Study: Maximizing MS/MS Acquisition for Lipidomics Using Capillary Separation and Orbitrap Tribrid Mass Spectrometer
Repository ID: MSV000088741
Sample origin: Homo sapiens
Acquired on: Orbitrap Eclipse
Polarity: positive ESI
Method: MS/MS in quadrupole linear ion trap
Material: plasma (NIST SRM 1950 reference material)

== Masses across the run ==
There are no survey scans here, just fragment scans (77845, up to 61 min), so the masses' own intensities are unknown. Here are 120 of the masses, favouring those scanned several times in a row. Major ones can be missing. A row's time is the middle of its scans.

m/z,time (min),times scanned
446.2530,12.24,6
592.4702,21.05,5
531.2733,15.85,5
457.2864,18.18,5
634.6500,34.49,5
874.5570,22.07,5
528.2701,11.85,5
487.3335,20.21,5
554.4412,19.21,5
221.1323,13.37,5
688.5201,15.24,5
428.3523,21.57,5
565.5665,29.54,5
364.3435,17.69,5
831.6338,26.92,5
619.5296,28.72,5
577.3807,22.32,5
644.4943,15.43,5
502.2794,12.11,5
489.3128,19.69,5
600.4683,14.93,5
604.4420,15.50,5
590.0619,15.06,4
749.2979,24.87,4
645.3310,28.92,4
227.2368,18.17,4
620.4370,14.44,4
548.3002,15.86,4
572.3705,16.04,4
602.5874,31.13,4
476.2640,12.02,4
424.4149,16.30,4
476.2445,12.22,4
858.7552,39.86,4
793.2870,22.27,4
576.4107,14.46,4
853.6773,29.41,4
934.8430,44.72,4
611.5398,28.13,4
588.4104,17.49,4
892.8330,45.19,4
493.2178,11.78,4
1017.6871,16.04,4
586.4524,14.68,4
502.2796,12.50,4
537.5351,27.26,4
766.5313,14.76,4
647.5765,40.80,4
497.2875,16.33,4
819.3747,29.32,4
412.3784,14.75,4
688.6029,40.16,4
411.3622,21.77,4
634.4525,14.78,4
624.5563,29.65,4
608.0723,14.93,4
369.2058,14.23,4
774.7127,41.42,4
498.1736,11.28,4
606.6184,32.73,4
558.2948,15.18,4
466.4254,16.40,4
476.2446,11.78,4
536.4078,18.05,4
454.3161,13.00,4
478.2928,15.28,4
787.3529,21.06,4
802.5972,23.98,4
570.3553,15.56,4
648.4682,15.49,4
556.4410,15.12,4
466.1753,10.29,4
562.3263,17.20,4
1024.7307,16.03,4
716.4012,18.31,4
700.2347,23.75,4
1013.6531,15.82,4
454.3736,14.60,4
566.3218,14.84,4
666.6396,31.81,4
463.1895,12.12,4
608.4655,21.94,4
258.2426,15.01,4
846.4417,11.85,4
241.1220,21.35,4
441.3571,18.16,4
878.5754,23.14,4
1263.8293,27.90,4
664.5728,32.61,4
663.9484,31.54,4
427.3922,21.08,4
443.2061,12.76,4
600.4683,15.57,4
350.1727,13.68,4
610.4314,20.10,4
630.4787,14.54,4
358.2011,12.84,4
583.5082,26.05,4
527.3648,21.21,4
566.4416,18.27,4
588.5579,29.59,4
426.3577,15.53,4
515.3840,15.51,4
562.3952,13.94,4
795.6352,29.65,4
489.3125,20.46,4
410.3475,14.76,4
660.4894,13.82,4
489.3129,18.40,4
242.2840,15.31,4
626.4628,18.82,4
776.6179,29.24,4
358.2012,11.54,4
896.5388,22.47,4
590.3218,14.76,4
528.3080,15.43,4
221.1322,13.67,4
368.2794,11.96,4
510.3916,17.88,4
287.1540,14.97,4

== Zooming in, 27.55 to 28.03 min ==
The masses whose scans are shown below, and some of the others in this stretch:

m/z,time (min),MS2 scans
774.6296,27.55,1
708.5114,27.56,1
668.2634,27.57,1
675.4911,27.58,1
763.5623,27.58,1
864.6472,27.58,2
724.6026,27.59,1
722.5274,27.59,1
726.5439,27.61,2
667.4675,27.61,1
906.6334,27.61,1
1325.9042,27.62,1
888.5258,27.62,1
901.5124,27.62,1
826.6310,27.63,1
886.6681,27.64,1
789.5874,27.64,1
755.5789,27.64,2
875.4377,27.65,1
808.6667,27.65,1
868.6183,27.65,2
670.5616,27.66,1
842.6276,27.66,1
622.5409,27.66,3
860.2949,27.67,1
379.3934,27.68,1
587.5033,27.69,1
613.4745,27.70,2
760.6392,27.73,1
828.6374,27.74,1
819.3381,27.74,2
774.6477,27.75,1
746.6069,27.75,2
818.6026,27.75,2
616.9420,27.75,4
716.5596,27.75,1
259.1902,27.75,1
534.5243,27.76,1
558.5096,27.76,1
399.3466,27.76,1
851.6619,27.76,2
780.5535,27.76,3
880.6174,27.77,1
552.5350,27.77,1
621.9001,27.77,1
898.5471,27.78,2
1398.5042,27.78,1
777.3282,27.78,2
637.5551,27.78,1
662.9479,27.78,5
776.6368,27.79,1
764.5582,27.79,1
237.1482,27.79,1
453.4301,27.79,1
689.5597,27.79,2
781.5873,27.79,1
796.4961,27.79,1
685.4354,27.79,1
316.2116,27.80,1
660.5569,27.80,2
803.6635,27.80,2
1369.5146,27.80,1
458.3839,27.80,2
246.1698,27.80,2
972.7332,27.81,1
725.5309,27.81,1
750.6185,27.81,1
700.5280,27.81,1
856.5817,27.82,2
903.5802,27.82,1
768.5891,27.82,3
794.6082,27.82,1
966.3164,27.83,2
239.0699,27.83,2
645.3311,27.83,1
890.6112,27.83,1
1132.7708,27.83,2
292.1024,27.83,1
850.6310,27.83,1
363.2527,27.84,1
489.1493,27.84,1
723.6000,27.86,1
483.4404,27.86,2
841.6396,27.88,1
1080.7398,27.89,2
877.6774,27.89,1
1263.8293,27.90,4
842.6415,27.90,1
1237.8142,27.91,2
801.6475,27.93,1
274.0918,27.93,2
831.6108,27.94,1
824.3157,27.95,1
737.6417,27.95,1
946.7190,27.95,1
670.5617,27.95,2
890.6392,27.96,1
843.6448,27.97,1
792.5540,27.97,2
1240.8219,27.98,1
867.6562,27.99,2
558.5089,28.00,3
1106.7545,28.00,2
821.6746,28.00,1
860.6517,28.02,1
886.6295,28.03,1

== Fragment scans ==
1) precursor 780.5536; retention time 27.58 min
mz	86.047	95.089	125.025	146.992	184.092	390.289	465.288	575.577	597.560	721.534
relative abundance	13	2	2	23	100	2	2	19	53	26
Ion formula probably C44H79NO8P+. A better scan would help confirm this.

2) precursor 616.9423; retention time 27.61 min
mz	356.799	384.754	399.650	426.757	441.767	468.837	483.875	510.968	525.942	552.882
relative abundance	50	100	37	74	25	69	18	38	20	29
Likely inorganic or metal-containing ion.

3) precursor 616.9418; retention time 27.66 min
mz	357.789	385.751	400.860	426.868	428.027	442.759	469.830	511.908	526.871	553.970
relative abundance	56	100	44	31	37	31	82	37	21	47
Likely inorganic or metal-containing ion.

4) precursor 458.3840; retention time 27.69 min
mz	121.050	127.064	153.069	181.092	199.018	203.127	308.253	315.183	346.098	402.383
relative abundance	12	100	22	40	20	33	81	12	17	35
Formula: undetermined. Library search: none.

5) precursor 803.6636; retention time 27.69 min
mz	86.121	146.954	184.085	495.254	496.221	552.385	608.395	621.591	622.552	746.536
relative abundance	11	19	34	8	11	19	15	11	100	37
A weak lead: PE O-40:2, C45H88NO7P, [M+NH4]+.
Annotated peaks: 621.591 = C39H77N2O3+

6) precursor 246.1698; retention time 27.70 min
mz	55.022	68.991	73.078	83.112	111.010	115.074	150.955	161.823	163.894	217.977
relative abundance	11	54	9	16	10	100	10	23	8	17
Ion formula probably C12H24NO4+.

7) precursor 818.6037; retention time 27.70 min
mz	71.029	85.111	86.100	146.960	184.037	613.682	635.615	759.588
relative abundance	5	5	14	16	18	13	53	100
Ion C46H86NNaO7P+, likely [M+Na]+ of C46H86NO7P; structure open. A better scan would help confirm this.

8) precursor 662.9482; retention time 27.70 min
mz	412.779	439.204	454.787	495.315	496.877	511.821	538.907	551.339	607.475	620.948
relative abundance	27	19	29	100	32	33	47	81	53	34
Likely inorganic or metal-containing ion.

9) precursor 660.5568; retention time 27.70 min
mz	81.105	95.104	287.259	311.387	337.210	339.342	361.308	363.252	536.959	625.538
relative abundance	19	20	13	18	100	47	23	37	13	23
Ion formula probably C41H74NO5+. Much of the strong signal is not assigned to this ion.

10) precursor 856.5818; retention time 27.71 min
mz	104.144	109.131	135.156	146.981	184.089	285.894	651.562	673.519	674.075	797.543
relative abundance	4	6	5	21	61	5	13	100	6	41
Probably PC 40:6, C48H84NO8P, as [M+Na]+. This ion alone may not settle the call.
Annotated peaks: 146.981 = C2H5NaO4P+; 673.519 = C45H69O4+

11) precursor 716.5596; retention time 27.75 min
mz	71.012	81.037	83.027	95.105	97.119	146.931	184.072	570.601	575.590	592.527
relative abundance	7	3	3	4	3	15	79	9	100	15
Level 3: PC O-32:2 | C40H78NO7P | [M+H]+. Only the total of carbons and double bonds is known.
Annotated peaks: 71.012 = C3H3O2+; 184.072 = C5H15NO4P+; 592.527 = C37H70NO4+

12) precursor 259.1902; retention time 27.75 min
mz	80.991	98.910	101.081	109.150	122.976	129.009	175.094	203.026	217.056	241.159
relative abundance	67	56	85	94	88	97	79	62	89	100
Ion formula probably C14H27O4+. Much of the strong signal is not assigned to this ion.

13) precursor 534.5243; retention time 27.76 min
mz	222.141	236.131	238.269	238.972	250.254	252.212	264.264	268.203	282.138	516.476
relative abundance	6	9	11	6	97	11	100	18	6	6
Ion formula probably C35H68NO2+. Much of the strong signal is not assigned to this ion.

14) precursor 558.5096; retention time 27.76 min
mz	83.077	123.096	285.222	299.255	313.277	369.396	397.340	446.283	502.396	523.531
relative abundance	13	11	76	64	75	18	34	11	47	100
Ion formula probably C33H68NO5+. Much of the strong signal is not assigned to this ion.

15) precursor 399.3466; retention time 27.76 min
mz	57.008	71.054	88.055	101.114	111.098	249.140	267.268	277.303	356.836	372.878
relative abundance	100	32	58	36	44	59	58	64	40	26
Ion formula probably C24H47O4+. Much of the strong signal is not assigned to this ion.

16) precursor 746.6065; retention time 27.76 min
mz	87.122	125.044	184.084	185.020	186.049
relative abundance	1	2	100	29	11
Ion formula probably C42H85NO7P+. A better scan would help confirm this. Much of the strong signal is not assigned to this ion.

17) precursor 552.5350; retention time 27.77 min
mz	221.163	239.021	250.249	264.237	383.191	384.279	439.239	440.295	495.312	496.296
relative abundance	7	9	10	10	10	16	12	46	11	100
Ion formula probably C35H70NO3+. Much of the strong signal is not assigned to this ion.

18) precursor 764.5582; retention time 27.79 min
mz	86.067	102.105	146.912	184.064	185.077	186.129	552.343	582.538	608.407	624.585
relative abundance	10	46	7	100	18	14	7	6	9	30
A weak lead: PC 36:4, C44H80NO8P, [M+H-H2O]+.

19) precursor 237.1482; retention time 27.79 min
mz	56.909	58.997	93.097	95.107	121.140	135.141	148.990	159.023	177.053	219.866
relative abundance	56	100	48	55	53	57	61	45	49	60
Formula: undetermined. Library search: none.

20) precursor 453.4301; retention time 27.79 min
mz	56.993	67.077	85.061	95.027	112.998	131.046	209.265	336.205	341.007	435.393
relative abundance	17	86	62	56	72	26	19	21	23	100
Formula: undetermined. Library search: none.

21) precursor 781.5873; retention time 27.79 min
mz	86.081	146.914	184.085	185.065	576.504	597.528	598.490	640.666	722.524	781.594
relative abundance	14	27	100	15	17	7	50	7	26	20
Ion formula probably C44H82N2O7P+. This ion alone may not settle the call.
Annotated peaks: 722.524 = C42H75O7P+•

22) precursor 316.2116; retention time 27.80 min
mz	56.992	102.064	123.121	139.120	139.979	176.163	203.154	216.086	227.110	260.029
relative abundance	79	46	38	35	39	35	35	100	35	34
Ion formula probably C16H30NO5+. Much of the strong signal is not assigned to this ion.

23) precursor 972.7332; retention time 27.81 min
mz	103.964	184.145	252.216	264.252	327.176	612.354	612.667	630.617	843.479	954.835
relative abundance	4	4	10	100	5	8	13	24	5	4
Ion formula probably C54H102NO13+. Much of the strong signal is not assigned to this ion.

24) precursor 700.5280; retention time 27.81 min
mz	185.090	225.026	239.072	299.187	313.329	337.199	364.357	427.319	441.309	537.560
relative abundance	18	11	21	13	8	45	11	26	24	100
Ion formula probably C39H75NO7P+. Likely class: Glycerophospholipids.
Annotated peaks: 299.187 = C19H25NO2+•; 364.357 = C24H46NO+; 537.560 = C36H73O2+

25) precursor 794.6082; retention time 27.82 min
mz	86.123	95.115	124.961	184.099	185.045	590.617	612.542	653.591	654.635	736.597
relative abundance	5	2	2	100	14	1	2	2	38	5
Ion formula probably C46H85NO7P+. A better scan would help confirm this. Much of the strong signal is not assigned to this ion.

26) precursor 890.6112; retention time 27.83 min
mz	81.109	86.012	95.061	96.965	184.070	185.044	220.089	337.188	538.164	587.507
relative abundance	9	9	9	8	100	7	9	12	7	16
Ion formula probably C47H89NO12P+.

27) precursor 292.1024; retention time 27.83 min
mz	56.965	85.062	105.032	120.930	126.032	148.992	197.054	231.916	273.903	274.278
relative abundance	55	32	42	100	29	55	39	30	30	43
Formula: undetermined. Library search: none.

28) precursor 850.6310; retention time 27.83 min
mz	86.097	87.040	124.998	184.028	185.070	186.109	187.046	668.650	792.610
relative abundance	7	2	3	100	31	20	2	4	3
Ion formula probably C49H89NO8P+.
Annotated peaks: 86.097 = C5H12N+; 184.028 = C8H9O3P+•

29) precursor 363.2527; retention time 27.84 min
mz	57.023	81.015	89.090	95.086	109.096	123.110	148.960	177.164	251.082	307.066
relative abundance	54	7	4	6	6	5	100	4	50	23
Ion formula probably C22H35O4+. Much of the strong signal is not assigned to this ion.

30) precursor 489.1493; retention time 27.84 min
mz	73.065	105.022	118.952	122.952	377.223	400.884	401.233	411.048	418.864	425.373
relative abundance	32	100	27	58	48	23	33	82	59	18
Formula: undetermined. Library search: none.

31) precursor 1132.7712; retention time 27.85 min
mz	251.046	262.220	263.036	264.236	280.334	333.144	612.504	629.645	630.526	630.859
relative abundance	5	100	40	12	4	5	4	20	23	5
Composition C60H110NO18+; not identified further. A better scan would help confirm this. Much of the strong signal is not assigned to this ion.

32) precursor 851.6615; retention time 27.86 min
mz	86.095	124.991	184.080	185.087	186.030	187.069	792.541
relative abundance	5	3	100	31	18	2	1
Ion formula probably C47H93N2NaO7P+. This ion alone may not settle the call.

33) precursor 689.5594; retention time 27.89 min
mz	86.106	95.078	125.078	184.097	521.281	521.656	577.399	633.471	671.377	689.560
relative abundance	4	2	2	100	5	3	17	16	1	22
Ion formula probably C38H78N2O6P+.
Annotated peaks: 184.097 = C9H14NO3+; 689.560 = precursor

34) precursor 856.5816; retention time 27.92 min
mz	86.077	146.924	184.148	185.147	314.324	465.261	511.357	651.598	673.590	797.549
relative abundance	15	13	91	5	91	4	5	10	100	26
Composition C48H84NNaO8P+; not identified further. This ion alone may not settle the call. Much of the strong signal is not assigned to this ion.

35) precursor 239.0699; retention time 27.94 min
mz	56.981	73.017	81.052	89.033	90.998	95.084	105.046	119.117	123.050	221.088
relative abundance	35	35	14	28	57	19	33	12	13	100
Formula: undetermined. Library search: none.

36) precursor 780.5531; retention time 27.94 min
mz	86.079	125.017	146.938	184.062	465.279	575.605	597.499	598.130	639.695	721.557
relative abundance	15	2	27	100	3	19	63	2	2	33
Ion formula probably C44H79NO8P+.

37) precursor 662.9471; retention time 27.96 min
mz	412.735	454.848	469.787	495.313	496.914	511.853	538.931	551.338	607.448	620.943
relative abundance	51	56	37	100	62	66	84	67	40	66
Likely inorganic or metal-containing ion.

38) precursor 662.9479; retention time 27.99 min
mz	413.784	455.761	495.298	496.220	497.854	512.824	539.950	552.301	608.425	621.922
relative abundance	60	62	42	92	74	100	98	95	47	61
Likely inorganic or metal-containing ion.

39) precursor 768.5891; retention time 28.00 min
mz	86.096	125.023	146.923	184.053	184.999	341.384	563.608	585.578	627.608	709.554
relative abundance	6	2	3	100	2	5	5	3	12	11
Ion formula probably C44H83NO7P+. A better scan would help confirm this.

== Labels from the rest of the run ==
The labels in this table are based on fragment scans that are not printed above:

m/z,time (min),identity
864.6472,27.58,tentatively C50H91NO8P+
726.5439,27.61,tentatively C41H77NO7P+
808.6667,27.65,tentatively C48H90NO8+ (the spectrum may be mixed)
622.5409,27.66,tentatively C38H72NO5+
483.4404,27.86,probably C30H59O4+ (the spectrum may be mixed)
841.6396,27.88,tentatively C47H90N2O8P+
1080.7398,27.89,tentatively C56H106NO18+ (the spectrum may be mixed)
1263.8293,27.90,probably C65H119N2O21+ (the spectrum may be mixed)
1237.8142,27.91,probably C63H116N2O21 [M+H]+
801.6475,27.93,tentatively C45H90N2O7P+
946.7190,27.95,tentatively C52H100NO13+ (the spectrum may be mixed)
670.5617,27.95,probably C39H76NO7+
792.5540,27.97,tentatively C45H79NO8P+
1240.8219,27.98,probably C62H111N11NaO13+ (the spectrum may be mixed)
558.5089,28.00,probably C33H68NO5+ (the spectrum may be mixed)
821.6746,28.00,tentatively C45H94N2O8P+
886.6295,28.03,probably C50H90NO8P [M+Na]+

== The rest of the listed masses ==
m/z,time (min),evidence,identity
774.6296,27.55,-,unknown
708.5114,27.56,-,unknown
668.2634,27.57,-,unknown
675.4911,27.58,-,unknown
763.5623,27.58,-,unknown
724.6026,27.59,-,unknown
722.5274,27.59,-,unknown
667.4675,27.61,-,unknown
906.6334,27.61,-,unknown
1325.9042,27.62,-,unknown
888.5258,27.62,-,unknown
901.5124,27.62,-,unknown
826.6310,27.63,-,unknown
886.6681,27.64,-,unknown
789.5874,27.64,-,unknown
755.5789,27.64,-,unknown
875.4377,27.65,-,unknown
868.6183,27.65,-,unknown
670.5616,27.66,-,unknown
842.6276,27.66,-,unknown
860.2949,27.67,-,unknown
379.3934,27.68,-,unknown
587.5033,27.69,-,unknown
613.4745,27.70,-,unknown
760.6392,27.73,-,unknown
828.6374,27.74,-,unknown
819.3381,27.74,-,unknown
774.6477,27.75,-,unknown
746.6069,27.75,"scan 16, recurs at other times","tentatively C42H85NO7P+ (the spectrum may be mixed) (perhaps background, or a peak's tail)"
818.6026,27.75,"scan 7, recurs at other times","probably C46H86NO7P [M+Na]+ (perhaps background, or a peak's tail)"
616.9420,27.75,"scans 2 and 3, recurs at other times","probably an inorganic or metal-containing ion (perhaps background, or a peak's tail)"
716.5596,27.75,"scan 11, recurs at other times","PC O-32:2, C40H78NO7P [M+H]+ (perhaps background, or a peak's tail)"
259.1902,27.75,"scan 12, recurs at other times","tentatively C14H27O4+ (the spectrum may be mixed) (perhaps background, or a peak's tail)"
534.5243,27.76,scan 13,tentatively C35H68NO2+ (the spectrum may be mixed)
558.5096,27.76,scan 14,tentatively C33H68NO5+ (the spectrum may be mixed)
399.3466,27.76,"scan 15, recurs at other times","tentatively C24H47O4+ (the spectrum may be mixed) (perhaps background, or a peak's tail)"
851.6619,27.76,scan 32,tentatively C47H93N2NaO7P+
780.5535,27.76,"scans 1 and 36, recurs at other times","tentatively C44H79NO8P+ (perhaps background, or a peak's tail)"
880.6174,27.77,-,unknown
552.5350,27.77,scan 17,tentatively C35H70NO3+ (the spectrum may be mixed)
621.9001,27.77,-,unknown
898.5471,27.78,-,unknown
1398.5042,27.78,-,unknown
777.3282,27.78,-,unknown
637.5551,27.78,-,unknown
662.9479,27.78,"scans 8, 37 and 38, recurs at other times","probably an inorganic or metal-containing ion (perhaps background, or a peak's tail)"
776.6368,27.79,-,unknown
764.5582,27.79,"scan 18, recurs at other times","tentatively PC 36:4, C44H80NO8P [M+H-H2O]+ (perhaps background, or a peak's tail)"
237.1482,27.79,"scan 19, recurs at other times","unknown (perhaps background, or a peak's tail)"
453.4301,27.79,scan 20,unknown
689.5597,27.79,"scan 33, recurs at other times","tentatively C38H78N2O6P+ (perhaps background, or a peak's tail)"
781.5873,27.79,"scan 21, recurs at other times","tentatively C44H82N2O7P+ (perhaps background, or a peak's tail)"
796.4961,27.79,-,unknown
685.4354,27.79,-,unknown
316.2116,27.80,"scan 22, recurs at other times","tentatively C16H30NO5+ (the spectrum may be mixed) (perhaps background, or a peak's tail)"
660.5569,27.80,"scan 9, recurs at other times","tentatively C41H74NO5+ (the spectrum may be mixed) (perhaps background, or a peak's tail)"
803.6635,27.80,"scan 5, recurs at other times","tentatively PE O-40:2, C45H88NO7P [M+NH4]+ (perhaps background, or a peak's tail)"
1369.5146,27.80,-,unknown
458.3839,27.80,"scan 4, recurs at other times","unknown (perhaps background, or a peak's tail)"
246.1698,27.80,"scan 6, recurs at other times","tentatively C12H24NO4+ (perhaps background, or a peak's tail)"
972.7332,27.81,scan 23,tentatively C54H102NO13+ (the spectrum may be mixed)
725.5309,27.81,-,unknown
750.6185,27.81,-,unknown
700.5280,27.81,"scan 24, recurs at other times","tentatively C39H75NO7P+ (perhaps background, or a peak's tail)"
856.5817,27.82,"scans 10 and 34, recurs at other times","likely PC 40:6, C48H84NO8P [M+Na]+ (perhaps background, or a peak's tail)"
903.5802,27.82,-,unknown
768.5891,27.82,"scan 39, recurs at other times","tentatively C44H83NO7P+ (perhaps background, or a peak's tail)"
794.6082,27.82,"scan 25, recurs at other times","tentatively C46H85NO7P+ (the spectrum may be mixed) (perhaps background, or a peak's tail)"
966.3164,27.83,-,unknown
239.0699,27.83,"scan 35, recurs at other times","unknown (perhaps background, or a peak's tail)"
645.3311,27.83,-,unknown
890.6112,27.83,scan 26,tentatively C47H89NO12P+
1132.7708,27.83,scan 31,probably C60H110NO18+ (the spectrum may be mixed)
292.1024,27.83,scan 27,unknown
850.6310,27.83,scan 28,tentatively C49H89NO8P+
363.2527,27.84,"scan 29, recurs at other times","tentatively C22H35O4+ (the spectrum may be mixed) (perhaps background, or a peak's tail)"
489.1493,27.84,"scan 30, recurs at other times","unknown (perhaps background, or a peak's tail)"
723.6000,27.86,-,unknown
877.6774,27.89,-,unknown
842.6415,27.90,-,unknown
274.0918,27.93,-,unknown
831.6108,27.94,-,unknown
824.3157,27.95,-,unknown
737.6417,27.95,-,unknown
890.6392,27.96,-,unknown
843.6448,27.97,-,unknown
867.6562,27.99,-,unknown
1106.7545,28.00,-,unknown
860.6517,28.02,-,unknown